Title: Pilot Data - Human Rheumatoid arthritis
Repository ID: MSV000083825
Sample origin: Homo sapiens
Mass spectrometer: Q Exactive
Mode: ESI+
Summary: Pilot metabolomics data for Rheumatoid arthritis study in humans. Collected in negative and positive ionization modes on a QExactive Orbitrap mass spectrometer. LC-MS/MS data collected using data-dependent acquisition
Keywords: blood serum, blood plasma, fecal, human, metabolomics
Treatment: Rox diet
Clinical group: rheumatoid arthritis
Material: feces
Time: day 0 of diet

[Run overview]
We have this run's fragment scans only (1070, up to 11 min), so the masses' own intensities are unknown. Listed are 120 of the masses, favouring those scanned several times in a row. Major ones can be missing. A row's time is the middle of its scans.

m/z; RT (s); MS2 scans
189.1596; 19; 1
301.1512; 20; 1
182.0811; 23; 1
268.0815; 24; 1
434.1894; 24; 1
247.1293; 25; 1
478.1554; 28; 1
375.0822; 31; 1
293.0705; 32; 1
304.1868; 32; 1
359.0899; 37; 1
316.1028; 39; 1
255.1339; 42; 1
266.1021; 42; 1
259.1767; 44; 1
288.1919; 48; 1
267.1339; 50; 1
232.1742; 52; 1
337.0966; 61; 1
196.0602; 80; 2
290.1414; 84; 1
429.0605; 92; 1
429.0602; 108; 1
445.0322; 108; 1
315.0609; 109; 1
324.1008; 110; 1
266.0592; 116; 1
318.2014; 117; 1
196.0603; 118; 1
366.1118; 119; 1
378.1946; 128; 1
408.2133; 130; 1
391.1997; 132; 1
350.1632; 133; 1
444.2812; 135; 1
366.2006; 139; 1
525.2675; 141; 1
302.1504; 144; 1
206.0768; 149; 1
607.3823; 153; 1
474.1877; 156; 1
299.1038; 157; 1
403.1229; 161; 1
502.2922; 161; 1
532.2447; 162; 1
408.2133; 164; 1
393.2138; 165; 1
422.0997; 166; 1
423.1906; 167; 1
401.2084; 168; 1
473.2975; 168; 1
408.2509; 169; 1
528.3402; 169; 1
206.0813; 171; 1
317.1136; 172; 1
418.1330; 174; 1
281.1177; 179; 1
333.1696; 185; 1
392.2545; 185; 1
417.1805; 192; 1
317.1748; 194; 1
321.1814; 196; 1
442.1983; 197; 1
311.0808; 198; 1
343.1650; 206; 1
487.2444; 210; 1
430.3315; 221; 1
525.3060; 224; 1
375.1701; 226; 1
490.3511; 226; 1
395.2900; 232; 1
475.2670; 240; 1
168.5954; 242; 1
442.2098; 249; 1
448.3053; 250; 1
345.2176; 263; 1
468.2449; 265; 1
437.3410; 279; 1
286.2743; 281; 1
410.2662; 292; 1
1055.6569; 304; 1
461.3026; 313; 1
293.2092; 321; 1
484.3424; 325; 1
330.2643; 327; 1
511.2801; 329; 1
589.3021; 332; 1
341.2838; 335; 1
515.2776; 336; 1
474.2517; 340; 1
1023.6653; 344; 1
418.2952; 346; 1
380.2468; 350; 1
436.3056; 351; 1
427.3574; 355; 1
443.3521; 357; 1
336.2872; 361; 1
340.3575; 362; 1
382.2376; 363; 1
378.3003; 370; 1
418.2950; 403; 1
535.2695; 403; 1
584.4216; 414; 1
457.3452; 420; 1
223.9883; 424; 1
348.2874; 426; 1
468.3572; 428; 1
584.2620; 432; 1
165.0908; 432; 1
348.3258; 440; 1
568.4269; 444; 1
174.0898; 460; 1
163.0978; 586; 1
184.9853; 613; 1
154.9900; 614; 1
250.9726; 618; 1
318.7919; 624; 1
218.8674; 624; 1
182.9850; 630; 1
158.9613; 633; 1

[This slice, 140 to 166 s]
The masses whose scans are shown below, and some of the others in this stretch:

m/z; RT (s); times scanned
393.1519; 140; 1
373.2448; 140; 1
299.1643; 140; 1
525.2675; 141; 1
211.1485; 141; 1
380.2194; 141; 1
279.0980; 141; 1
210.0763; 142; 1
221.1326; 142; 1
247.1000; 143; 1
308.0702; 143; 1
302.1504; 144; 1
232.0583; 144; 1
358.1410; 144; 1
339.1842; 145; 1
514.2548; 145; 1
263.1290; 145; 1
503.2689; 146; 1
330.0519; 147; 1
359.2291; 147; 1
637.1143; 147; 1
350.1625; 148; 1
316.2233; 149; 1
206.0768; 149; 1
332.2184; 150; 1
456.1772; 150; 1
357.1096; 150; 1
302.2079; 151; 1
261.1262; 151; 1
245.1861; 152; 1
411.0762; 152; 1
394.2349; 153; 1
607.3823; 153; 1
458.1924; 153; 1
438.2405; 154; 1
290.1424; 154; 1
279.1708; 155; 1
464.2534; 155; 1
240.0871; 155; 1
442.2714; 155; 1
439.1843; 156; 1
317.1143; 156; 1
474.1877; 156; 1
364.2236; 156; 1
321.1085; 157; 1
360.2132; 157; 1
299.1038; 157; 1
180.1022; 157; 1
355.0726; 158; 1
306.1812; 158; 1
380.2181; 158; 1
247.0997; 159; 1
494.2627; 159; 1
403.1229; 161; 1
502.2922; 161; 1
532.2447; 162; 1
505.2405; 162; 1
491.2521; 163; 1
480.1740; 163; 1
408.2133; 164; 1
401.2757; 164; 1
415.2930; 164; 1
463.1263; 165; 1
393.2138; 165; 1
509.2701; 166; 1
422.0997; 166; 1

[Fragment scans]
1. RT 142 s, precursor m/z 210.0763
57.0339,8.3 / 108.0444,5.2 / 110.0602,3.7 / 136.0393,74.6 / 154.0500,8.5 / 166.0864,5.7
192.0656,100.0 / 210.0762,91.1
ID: [M+H]+ of C10H11NO4, probably 2-hydroxy-5-(propanoylamino)benzoic acid, CCC(=O)Nc1ccc(O)c(C(=O)O)c1. Class: Benzene and substituted derivatives.
Annotated peaks: 210.0762: C10H12NO4+ (precursor) | 192.0656: C10H10NO3+ (loss of H2O) | 166.0864: C9H12NO2+ (loss of CO2) | 154.0500: C7H8NO3+ (loss of C3H4O) | 136.0393: C7H6NO2+ (loss of C3H6O2) | 108.0444: C6H6NO+ | 57.0339: C3H5O+
Ranked candidates for C10H11NO4 [M+H]+: 75% 2-hydroxy-5-(propanoylamino)benzoic acid, CCC(=O)Nc1ccc(O)c(C(=O)O)c1 | 5% 5-amino-2-hydroxy-3-propanoylbenzoic acid, CCC(=O)c1cc(N)cc(C(=O)O)c1O | 20% something else

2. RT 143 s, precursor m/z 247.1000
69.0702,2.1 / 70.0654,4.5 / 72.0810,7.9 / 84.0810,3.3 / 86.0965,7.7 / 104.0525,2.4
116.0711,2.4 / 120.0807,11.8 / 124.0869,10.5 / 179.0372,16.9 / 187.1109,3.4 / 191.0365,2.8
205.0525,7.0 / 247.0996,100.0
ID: Likely formula C14H15ClN2 ([M+H]+, ion C14H16ClN2+). This scan alone may not settle the call.
Annotated peaks: 247.0996: C14H16ClN2+ (precursor) | 205.0525: C11H10ClN2+ (loss of C3H6) | 191.0365: C10H8ClN2+ (loss of C4H8) | 179.0372: C9H8ClN2+ (loss of C5H8) | 120.0807: C8H10N+ | 86.0965: C5H12N+ | 84.0810: C5H10N+ | 72.0810: C4H10N+ | 70.0654: C4H8N+ | 69.0702: C5H9+

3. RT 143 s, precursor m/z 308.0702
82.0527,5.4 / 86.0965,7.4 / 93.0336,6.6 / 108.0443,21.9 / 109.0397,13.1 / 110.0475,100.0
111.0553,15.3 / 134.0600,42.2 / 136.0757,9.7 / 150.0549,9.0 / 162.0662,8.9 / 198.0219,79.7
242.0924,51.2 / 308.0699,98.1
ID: Tentatively N-[4-[(3-hydroxy-2-pyridinyl)sulfamoyl]phenyl]acetamide, CC(=O)Nc1ccc(S(=O)(=O)Nc2ncccc2O)cc1 (C13H13N3O4S, [M+H]+). Class: Benzene and substituted derivatives.
Annotated peaks: 308.0699: C13H14N3O4S+ (precursor) | 242.0924: C13H12N3O2+ (loss of H2O2S) | 198.0219: C8H8NO3S+ | 162.0662: C8H8N3O+ | 150.0549: C8H8NO2+ | 136.0757: C8H10NO+ | 134.0600: C8H8NO+ | 111.0553: C5H7N2O+ | 110.0475: C5H6N2O+• | 109.0397: C5H5N2O+ | 108.0443: C6H6NO+ | 93.0336: C6H5O+
Ranked candidates for C13H13N3O4S [M+H]+: 64% N-[4-[(3-hydroxy-2-pyridinyl)sulfamoyl]phenyl]acetamide, CC(=O)Nc1ccc(S(=O)(=O)Nc2ncccc2O)cc1 | 8% N-[4-[(5-hydroxy-2-pyridinyl)sulfamoyl]phenyl]acetamide, CC(=O)Nc1ccc(S(=O)(=O)Nc2ccc(O)cn2)cc1 | 28% something else

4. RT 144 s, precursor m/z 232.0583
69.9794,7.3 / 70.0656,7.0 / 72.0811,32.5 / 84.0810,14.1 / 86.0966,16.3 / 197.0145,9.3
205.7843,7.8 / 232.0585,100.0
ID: Comes out with scan 1, and together they fit one molecule, C10H11NO4, as [M+H]+ there and [M+Na]+ here. That would make the ion C10H11NNaO4+.

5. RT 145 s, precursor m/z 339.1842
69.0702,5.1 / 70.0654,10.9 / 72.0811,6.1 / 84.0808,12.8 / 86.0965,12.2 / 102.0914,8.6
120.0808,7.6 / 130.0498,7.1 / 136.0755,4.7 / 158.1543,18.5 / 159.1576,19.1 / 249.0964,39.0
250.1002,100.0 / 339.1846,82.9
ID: Low-mass fragments fit 158.1543 C9H20NO+, 130.0498 C5H8NO3+, 120.0808 C8H10N+, 102.0914 C5H12NO+, 86.0965 C5H12N+, 84.0808 C5H10N+, 72.0811 C4H10N+, 70.0654 C4H8N+, 69.0702 C5H9+. No formula scored well. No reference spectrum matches.

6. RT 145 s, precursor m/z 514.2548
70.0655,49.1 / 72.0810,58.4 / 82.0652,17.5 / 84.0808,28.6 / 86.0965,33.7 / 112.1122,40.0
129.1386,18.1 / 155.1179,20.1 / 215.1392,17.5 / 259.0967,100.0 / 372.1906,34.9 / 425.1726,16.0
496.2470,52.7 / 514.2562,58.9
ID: Low-mass fragments fit 155.1179 C8H15N2O+, 129.1386 C7H17N2+, 112.1122 C7H14N+, 86.0965 C5H12N+, 84.0808 C5H10N+, 82.0652 C5H8N+, 72.0810 C4H10N+, 70.0655 C4H8N+. No formula scored well. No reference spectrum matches.

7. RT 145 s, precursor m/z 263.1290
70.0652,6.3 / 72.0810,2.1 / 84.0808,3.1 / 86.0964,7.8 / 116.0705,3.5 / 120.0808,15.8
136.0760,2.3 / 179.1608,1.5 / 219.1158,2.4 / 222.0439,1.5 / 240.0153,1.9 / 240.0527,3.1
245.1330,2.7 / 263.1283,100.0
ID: Low-mass fragments fit 120.0808 C8H10N+, 84.0808 C5H10N+, 72.0810 C4H10N+, 70.0652 C4H8N+. Ranked ion formulas (unconfirmed): C16H15N4+, score 0.34. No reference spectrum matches.

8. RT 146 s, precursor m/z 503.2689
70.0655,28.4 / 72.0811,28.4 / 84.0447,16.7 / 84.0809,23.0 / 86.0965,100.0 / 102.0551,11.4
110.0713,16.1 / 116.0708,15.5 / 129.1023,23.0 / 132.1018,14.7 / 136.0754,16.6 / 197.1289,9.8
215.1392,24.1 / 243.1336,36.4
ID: Likely formula C22H38N4O9 ([M+H]+, ion C22H39N4O9+).
Annotated peaks: 243.1336: C11H19N2O4+ | 215.1392: C10H19N2O3+ | 197.1289: C10H17N2O2+ | 136.0754: C8H10NO+ | 132.1018: C6H14NO2+ | 129.1023: C6H13N2O+ | 116.0708: C5H10NO2+ | 110.0713: C5H8N3+ | 102.0551: C4H8NO2+ | 86.0965: C5H12N+ | 84.0809: C5H10N+ | 84.0447: C4H6NO+ | 72.0811: C4H10N+ | 70.0655: C4H8N+
Ranked candidates for C22H38N4O9 [M+H]+: 13% CC(C)CC(N)C(=O)NC(CCC(=O)O)C(=O)NC(CCC(=O)O)C(=O)NC(CC(C)C)C(=O)O | 87% something else

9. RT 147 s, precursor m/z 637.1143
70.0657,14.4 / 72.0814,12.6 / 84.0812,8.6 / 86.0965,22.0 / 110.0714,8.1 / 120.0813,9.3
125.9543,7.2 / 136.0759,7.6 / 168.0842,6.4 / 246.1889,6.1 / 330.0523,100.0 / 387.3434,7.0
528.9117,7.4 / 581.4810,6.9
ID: Comes out with scan 3, and together they fit one molecule, C13H13N3O4S, as [M+H]+ there and [2M+Na]+ here. Tentatively N-[4-[(3-hydroxy-2-pyridinyl)sulfamoyl]phenyl]acetamide, CC(=O)Nc1ccc(S(=O)(=O)Nc2ncccc2O)cc1 (C13H13N3O4S, [2M+Na]+). Class: Benzene and substituted derivatives. Another ion of the same compound would help confirm this.
Annotated peaks: 168.0842: C9H14NS+ | 136.0759: C8H10NO+ | 120.0813: C8H10N+ | 110.0714: C5H8N3+ | 86.0965: C5H12N+ | 84.0812: C5H10N+ | 72.0814: C4H10N+ | 70.0657: C4H8N+

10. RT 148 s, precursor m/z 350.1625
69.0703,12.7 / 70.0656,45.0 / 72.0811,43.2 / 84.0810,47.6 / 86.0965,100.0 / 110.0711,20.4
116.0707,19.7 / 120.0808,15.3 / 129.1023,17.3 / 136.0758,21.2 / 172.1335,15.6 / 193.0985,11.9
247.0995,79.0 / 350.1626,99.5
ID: Likely formula C18H24ClN3O2 ([M+H]+, ion C18H25ClN3O2+).
Annotated peaks: 350.1626: C18H25ClN3O2+ (precursor) | 247.0995: C14H16ClN2+ | 193.0985: C9H18ClO2+ | 172.1335: C9H18NO2+ | 136.0758: C8H10NO+ | 129.1023: C6H13N2O+ | 120.0808: C8H10N+ | 116.0707: C5H10NO2+ | 110.0711: C5H8N3+ | 86.0965: C5H12N+ | 84.0810: C5H10N+ | 72.0811: C4H10N+ | 70.0656: C4H8N+ | 69.0703: C5H9+
Ranked candidates for C18H24ClN3O2 [M+H]+: 12% CCN(CCCC(C)Nc1ccnc2cc(Cl)ccc12)CC(=O)O (in silico) | 4% CCN(CCCC(C)Nc1ccnc2cccc(Cl)c12)CC(=O)O (in silico) | 84% something else

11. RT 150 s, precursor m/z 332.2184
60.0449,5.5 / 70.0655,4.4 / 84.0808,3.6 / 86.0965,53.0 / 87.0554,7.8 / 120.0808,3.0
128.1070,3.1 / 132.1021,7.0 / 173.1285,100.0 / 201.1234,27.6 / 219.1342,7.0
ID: Likely formula C15H29N3O5 ([M+H]+, ion C15H30N3O5+). Class: Carboxylic acids and derivatives.
Annotated peaks: 219.1342: C9H19N2O4+ | 201.1234: C9H17N2O3+ | 173.1285: C8H17N2O2+ | 132.1021: C6H14NO2+ | 87.0554: C3H7N2O+ | 86.0965: C5H12N+ | 70.0655: C4H8N+ | 60.0449: C2H6NO+
Ranked candidates for C15H29N3O5 [M+H]+: 16% Ser-Ile-Ile, CCC(C)C(NC(=O)C(NC(=O)C(N)CO)C(C)CC)C(=O)O | 10% Ser-Ile-Leu, CCC(C)C(NC(=O)C(N)CO)C(=O)NC(CC(C)C)C(=O)O | 4% Ser-Leu-Leu, CC(C)CC(NC(=O)C(CC(C)C)NC(=O)C(N)CO)C(=O)O | 4% Ser-Leu-Ile, CCC(C)C(NC(=O)C(CC(C)C)NC(=O)C(N)CO)C(=O)O | 66% something else

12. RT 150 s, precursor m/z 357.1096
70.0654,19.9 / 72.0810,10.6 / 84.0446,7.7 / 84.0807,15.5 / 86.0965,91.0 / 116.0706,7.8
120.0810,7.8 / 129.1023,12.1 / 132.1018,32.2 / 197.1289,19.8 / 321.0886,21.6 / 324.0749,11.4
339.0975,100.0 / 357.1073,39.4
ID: Likely formula C18H16N2O6 ([M+H]+, ion C18H17N2O6+).

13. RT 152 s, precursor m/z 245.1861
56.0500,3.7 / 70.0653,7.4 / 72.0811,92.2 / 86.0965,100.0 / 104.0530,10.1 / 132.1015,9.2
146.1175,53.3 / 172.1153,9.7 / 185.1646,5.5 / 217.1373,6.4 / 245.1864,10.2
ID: Likely formula C12H24N2O3 ([M+H]+, ion C12H25N2O3+). Class: Carboxylic acids and derivatives.
Annotated peaks: 245.1864: C12H25N2O3+ (precursor) | 185.1646: C10H21N2O+ (loss of C2H4O2) | 146.1175: C7H16NO2+ (loss of C5H9NO) | 132.1015: C6H14NO2+ | 86.0965: C5H12N+ | 72.0811: C4H10N+ | 70.0653: C4H8N+

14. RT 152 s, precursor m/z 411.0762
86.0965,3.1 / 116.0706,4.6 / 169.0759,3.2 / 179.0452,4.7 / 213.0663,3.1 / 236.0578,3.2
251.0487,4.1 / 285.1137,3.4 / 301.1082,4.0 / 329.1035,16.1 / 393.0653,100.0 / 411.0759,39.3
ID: Likely formula C19H14N4O5S ([M+H]+, ion C19H15N4O5S+).
Annotated peaks: 411.0759: C19H15N4O5S+ (precursor) | 393.0653: C19H13N4O4S+ (loss of H2O) | 329.1035: C19H13N4O2+ (loss of H2O3S) | 301.1082: C18H13N4O+ | 251.0487: C11H11N2O3S+ | 179.0452: C8H7N2O3+

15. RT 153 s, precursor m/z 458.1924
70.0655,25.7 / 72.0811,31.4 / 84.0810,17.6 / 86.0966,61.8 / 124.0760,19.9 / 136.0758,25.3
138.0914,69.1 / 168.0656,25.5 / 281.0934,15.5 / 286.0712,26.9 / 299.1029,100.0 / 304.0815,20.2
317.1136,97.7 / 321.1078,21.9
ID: Likely formula C23H27N3O7 ([M+H]+, ion C23H28N3O7+).
Annotated peaks: 321.1078: C15H17N2O6+ | 317.1136: C16H17N2O5+ | 304.0815: C15H14NO6+ | 299.1029: C16H15N2O4+ | 286.0712: C15H12NO5+ | 168.0656: C8H10NO3+ | 138.0914: C8H12NO+ | 136.0758: C8H10NO+ | 124.0760: C7H10NO+ | 86.0966: C5H12N+ | 84.0810: C5H10N+ | 72.0811: C4H10N+ | 70.0655: C4H8N+

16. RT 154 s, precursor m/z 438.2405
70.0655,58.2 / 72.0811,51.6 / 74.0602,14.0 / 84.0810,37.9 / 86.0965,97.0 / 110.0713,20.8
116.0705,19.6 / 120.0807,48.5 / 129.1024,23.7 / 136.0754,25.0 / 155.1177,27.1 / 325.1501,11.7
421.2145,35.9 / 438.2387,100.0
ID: Tentatively Lunarine, O=C1CCC23C=CC(=O)NCCCCNCCCNC(=O)C=Cc4ccc(c2c4)OC3C1 or a related isomer (C25H31N3O4, [M+H]+).
Annotated peaks: 438.2387: C25H32N3O4+ (precursor) | 155.1177: C8H15N2O+ | 136.0754: C8H10NO+ | 129.1024: C6H13N2O+ | 120.0807: C8H10N+ | 116.0705: C5H10NO2+ | 110.0713: C5H8N3+ | 86.0965: C5H12N+ | 84.0810: C5H10N+ | 74.0602: C3H8NO+ | 72.0811: C4H10N+ | 70.0655: C4H8N+
Ranked candidates for C25H31N3O4 [M+H]+: 25% Lunarine, O=C1CCC23C=CC(=O)NCCCCNCCCNC(=O)C=Cc4ccc(c2c4)OC3C1 | 75% something else

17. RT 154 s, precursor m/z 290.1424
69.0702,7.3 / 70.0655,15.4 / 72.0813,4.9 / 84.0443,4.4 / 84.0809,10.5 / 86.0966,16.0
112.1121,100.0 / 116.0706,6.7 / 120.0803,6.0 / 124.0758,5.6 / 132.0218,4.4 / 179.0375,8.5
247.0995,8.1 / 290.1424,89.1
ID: Ion formula C16H21ClN3+; adduct and structure open. Class: Quinolines and derivatives.
Annotated peaks: 290.1424: C16H21ClN3+ (precursor) | 247.0995: C14H16ClN2+ (loss of C2H5N) | 179.0375: C9H8ClN2+ | 120.0803: C8H10N+ | 112.1121: C7H14N+ | 86.0966: C5H12N+ | 84.0809: C5H10N+ | 72.0813: C4H10N+ | 70.0655: C4H8N+ | 69.0702: C5H9+

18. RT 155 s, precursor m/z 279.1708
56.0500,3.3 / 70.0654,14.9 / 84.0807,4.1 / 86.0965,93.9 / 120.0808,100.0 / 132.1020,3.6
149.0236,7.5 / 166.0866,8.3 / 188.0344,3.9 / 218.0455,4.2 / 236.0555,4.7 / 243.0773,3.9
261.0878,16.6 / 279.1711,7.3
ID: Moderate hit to H-Leu-Phe-OH, CC(C)CC(N)C(=O)NC(Cc1ccccc1)C(=O)O; C15H22N2O3 as [M+H]+. The formula is firmer than the structure. Ambiguous: H-Phe-Leu-OH (CC(C)CC(NC(=O)C(N)Cc1ccccc1)C(=O)O) fits too.
Annotated peaks: 279.1711: C15H23N2O3+ (precursor) | 166.0866: C9H12NO2+ | 149.0236: C8H5O3+ | 132.1020: C6H14NO2+ | 120.0808: C8H10N+ | 86.0965: C5H12N+ | 84.0807: C5H10N+ | 70.0654: C4H8N+

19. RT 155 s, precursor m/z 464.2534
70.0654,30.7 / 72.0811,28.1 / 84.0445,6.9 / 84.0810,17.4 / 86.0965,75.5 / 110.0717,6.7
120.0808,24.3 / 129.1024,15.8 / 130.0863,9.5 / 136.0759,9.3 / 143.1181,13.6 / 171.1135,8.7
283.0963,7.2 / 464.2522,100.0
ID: Likely formula C25H35N3O4 ([M+Na]+, ion C25H35N3NaO4+). Another ion of the same compound would help confirm this.
Annotated peaks: 464.2522: C25H35N3NaO4+ (precursor) | 283.0963: C17H15O4+ | 143.1181: C7H15N2O+ | 136.0759: C8H10NO+ | 130.0863: C6H12NO2+ | 129.1024: C6H13N2O+ | 120.0808: C8H10N+ | 110.0717: C5H8N3+ | 86.0965: C5H12N+ | 84.0810: C5H10N+ | 84.0445: C4H6NO+ | 72.0811: C4H10N+ | 70.0654: C4H8N+

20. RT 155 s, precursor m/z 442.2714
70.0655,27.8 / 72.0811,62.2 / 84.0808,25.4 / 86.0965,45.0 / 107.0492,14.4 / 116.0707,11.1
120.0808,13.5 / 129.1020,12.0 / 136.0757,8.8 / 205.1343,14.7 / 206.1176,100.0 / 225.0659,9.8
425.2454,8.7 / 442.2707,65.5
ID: Elutes with scan 19, and the two masses fit one molecule, C25H35N3O4, as [M+Na]+ there and [M+H]+ here. That would make the ion C25H36N3O4+.
Annotated peaks: 442.2707: C25H36N3O4+ (precursor) | 225.0659: C13H9N2O2+ | 206.1176: C12H16NO2+ | 205.1343: C12H17N2O+ | 136.0757: C8H10NO+ | 129.1020: C6H13N2O+ | 120.0808: C8H10N+ | 116.0707: C5H10NO2+ | 107.0492: C7H7O+ | 86.0965: C5H12N+ | 84.0808: C5H10N+ | 72.0811: C4H10N+ | 70.0655: C4H8N+
Ranked candidates for C25H35N3O4 [M+H]+: 9% NCCCCN(CCCNC(=O)CCc1ccc(O)cc1)C(=O)CCc1ccc(O)cc1 (in silico) | 5% O=C(CCc1ccc(O)cc1)NCCCCNCCCNC(=O)CCc1ccc(O)cc1 (in silico) | 86% something else

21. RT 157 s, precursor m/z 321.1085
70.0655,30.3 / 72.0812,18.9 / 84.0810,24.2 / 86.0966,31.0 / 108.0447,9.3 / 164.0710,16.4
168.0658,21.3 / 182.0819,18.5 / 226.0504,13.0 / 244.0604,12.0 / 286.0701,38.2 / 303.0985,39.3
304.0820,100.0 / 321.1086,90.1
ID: Ion formula C15H17N2O6+; adduct and structure open.
Annotated peaks: 321.1086: C15H17N2O6+ (precursor) | 304.0820: C15H14NO6+ (loss of NH3) | 303.0985: C15H15N2O5+ (loss of H2O) | 286.0701: C15H12NO5+ (loss of H2O + NH3) | 244.0604: C13H10NO4+ (loss of C2H7NO2) | 226.0504: C13H8NO3+ | 182.0819: C9H12NO3+ | 168.0658: C8H10NO3+ | 164.0710: C9H10NO2+ | 108.0447: C6H6NO+ | 86.0966: C5H12N+ | 84.0810: C5H10N+ | 72.0812: C4H10N+ | 70.0655: C4H8N+

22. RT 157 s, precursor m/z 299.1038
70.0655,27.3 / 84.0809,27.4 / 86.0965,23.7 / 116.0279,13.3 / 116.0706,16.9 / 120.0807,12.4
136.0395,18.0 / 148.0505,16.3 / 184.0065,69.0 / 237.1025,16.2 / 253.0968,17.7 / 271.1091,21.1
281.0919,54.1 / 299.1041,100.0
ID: Ion formula C16H15N2O4+; adduct and structure open.

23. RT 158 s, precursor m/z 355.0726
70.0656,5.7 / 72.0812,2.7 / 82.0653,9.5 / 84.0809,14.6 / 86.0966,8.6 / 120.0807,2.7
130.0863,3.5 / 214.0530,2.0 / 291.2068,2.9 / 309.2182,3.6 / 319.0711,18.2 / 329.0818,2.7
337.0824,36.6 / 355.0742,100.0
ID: Ion formula C16H16N2NaO4S+; adduct and structure open. Another ion of the same compound would help confirm this.

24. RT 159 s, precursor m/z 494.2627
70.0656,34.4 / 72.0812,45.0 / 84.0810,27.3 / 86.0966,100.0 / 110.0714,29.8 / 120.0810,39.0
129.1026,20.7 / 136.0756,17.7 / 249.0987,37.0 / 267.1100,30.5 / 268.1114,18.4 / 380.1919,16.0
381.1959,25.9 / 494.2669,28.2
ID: Low-mass fragments fit 136.0756 C8H10NO+, 129.1026 C6H13N2O+, 120.0810 C8H10N+, 110.0714 C5H8N3+, 86.0966 C5H12N+, 84.0810 C5H10N+, 72.0812 C4H10N+, 70.0656 C4H8N+. No formula scored well. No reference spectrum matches.

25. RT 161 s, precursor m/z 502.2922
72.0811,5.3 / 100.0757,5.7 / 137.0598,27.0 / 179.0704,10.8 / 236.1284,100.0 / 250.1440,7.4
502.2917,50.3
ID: Ion formula C27H40N3O6+; adduct and structure open. Class: Phenols.
Annotated peaks: 502.2917: C27H40N3O6+ (precursor) | 250.1440: C14H20NO3+ | 236.1284: C13H18NO3+ | 179.0704: C10H11O3+ | 137.0598: C8H9O2+ | 100.0757: C5H10NO+ | 72.0811: C4H10N+

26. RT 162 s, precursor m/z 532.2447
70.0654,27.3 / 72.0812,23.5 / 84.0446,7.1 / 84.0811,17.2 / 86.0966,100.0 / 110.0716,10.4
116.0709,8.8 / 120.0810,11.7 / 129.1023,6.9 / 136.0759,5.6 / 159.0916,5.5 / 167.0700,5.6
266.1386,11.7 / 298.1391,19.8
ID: Low-mass fragments fit 159.0916 C10H11N2+, 136.0759 C8H10NO+, 129.1023 C6H13N2O+, 120.0810 C8H10N+, 116.0709 C5H10NO2+, 110.0716 C5H8N3+, 86.0966 C5H12N+, 84.0811 C5H10N+, 84.0446 C4H6NO+, 72.0812 C4H10N+, 70.0654 C4H8N+. No formula scored well. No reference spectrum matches.

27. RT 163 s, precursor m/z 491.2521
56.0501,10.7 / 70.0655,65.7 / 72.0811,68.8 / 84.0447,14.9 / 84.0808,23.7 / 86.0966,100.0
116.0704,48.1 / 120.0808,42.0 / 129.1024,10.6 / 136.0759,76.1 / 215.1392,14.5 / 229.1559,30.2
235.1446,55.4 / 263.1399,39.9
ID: Best ion formula, uncertain: C24H35N4O7+. This scan alone may not settle the call.
Annotated peaks: 263.1399: C14H19N2O3+ | 235.1446: C13H19N2O2+ | 215.1392: C10H19N2O3+ | 136.0759: C8H10NO+ | 129.1024: C6H13N2O+ | 120.0808: C8H10N+ | 116.0704: C5H10NO2+ | 86.0966: C5H12N+ | 84.0808: C5H10N+ | 84.0447: C4H6NO+ | 72.0811: C4H10N+ | 70.0655: C4H8N+ | 56.0501: C3H6N+

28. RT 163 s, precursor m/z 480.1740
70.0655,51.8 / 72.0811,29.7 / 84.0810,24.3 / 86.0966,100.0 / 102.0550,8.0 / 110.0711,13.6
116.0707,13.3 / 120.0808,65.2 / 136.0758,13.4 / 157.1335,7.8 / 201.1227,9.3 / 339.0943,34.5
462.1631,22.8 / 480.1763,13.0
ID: Best ion formula, uncertain: C23H27N3NaO7+. Another ion of the same compound would help confirm this.
Annotated peaks: 480.1763: C23H27N3NaO7+ (precursor) | 462.1631: C23H25N3NaO6+ (loss of H2O) | 339.0943: C16H16N2NaO5+ | 201.1227: C9H17N2O3+ | 157.1335: C8H17N2O+ | 136.0758: C8H10NO+ | 120.0808: C8H10N+ | 116.0707: C5H10NO2+ | 110.0711: C5H8N3+ | 102.0550: C4H8NO2+ | 86.0966: C5H12N+ | 84.0810: C5H10N+ | 72.0811: C4H10N+ | 70.0655: C4H8N+

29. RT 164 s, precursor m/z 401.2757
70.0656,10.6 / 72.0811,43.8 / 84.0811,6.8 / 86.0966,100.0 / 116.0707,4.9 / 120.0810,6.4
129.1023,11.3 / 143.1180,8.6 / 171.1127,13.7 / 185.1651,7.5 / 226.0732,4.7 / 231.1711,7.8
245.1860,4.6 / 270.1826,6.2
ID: Likely formula C19H36N4O5 ([M+H]+, ion C19H37N4O5+). Class: Polypeptides.
Annotated peaks: 245.1860: C12H25N2O3+ | 231.1711: C11H23N2O3+ | 185.1651: C10H21N2O+ | 171.1127: C8H15N2O2+ | 143.1180: C7H15N2O+ | 129.1023: C6H13N2O+ | 120.0810: C8H10N+ | 116.0707: C5H10NO2+ | 86.0966: C5H12N+ | 84.0811: C5H10N+ | 72.0811: C4H10N+ | 70.0656: C4H8N+

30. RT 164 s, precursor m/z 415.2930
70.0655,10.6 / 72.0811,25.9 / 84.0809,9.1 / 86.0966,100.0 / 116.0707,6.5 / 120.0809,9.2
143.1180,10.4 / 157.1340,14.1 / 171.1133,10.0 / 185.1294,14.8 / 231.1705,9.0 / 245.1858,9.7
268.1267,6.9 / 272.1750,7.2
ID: Likely formula C20H38N4O5 ([M+H]+, ion C20H39N4O5+). Class: Polypeptides.
Annotated peaks: 245.1858: C12H25N2O3+ | 231.1705: C11H23N2O3+ | 185.1294: C9H17N2O2+ | 171.1133: C8H15N2O2+ | 157.1340: C8H17N2O+ | 143.1180: C7H15N2O+ | 120.0809: C8H10N+ | 116.0707: C5H10NO2+ | 86.0966: C5H12N+ | 84.0809: C5H10N+ | 72.0811: C4H10N+ | 70.0655: C4H8N+
Ranked candidates for C20H38N4O5 [M+H]+: 7% CCC(C)C(NC(=O)C(NC(=O)C(NC(=O)C(C)N)C(C)CC)C(C)C)C(=O)O (in silico) | 3% CCC(C)C(NC(=O)C(C)N)C(=O)NC(C(=O)NC(CC(C)C)C(=O)O)C(C)C (in silico) | 90% something else

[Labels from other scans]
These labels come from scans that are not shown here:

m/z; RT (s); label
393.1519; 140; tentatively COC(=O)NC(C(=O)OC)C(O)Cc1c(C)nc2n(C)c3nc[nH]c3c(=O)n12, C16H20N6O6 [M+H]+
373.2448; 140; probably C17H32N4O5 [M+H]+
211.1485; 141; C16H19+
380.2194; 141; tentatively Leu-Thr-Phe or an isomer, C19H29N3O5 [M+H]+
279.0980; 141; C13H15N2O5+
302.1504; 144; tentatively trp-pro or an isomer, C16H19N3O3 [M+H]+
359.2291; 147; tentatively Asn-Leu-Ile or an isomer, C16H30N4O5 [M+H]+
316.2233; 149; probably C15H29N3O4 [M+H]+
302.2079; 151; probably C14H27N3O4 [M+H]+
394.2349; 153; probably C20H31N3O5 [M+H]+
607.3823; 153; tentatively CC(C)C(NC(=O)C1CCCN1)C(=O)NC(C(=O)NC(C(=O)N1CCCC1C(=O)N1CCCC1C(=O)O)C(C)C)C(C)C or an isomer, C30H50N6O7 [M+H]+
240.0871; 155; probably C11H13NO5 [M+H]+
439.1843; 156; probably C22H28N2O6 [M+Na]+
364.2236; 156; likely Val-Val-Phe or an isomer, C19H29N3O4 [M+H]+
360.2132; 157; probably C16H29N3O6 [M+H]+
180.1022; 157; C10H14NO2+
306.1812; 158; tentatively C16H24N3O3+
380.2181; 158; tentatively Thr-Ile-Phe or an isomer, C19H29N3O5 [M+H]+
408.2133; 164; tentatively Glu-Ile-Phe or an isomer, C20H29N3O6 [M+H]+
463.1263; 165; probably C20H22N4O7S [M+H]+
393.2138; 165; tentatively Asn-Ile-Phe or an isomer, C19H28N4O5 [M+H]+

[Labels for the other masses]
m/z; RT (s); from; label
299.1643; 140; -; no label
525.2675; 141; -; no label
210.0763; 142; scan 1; likely 2-hydroxy-5-(propanoylamino)benzoic acid, C10H11NO4 [M+H]+
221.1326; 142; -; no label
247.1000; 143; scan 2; probably C14H15ClN2 [M+H]+
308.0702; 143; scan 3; tentatively N-[4-[(3-hydroxy-2-pyridinyl)sulfamoyl]phenyl]acetamide, C13H13N3O4S [M+H]+
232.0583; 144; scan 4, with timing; probably [M+Na]+ of the molecule that gives 210.0763 (likely 2-hydroxy-5-(propanoylamino)benzoic acid)
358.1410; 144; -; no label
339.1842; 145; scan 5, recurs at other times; no label (perhaps background, or a peak's tail)
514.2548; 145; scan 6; no label
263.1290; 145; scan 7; no label
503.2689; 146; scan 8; probably C22H38N4O9 [M+H]+
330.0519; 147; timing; probably [M+Na]+ of the molecule that gives 308.0702 (C13H13N3O4S)
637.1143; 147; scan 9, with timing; probably [2M+Na]+ of the molecule that gives 308.0702 (C13H13N3O4S)
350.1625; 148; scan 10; probably C18H24ClN3O2 [M+H]+
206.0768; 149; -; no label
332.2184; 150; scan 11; probably C15H29N3O5 [M+H]+
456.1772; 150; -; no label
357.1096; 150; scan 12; probably C18H16N2O6 [M+H]+
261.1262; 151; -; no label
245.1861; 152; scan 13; probably C12H24N2O3 [M+H]+
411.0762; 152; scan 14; probably C19H14N4O5S [M+H]+
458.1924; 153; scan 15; probably C23H27N3O7 [M+H]+
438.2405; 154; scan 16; tentatively Lunarine or an isomer, C25H31N3O4 [M+H]+
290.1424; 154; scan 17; C16H21ClN3+
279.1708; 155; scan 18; tentatively H-Leu-Phe-OH or an isomer, C15H22N2O3 [M+H]+
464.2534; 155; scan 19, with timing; probably [M+Na]+ of the molecule that gives 442.2714 (C25H35N3O4)
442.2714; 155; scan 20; probably C25H35N3O4 [M+H]+
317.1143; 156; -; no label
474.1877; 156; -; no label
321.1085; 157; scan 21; C15H17N2O6+
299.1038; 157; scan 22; probably C16H15N2O4+
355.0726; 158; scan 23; probably C16H16N2NaO4S+
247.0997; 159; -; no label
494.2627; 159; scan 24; no label
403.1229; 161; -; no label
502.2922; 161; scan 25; C27H40N3O6+
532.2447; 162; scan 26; no label
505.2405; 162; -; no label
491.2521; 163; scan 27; tentatively C24H35N4O7+
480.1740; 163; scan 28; tentatively C23H27N3NaO7+
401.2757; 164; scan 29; probably C19H36N4O5 [M+H]+
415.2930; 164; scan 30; probably C20H38N4O5 [M+H]+
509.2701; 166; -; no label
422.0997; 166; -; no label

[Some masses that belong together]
- At 142 s, 2 masses probably come from one molecule, likely 2-hydroxy-5-(propanoylamino)benzoic acid (C10H11NO4): 210.0763 [M+H]+ and 232.0583 [M+Na]+.
- At 143 s, 3 masses probably come from one molecule, tentatively N-[4-[(3-hydroxy-2-pyridinyl)sulfamoyl]phenyl]acetamide (C13H13N3O4S): 308.0702 [M+H]+, 330.0519 [M+Na]+ and 637.1143 [2M+Na]+.
- At 155 s, 2 masses probably come from one molecule, C25H35N3O4: 442.2714 [M+H]+ and 464.2534 [M+Na]+.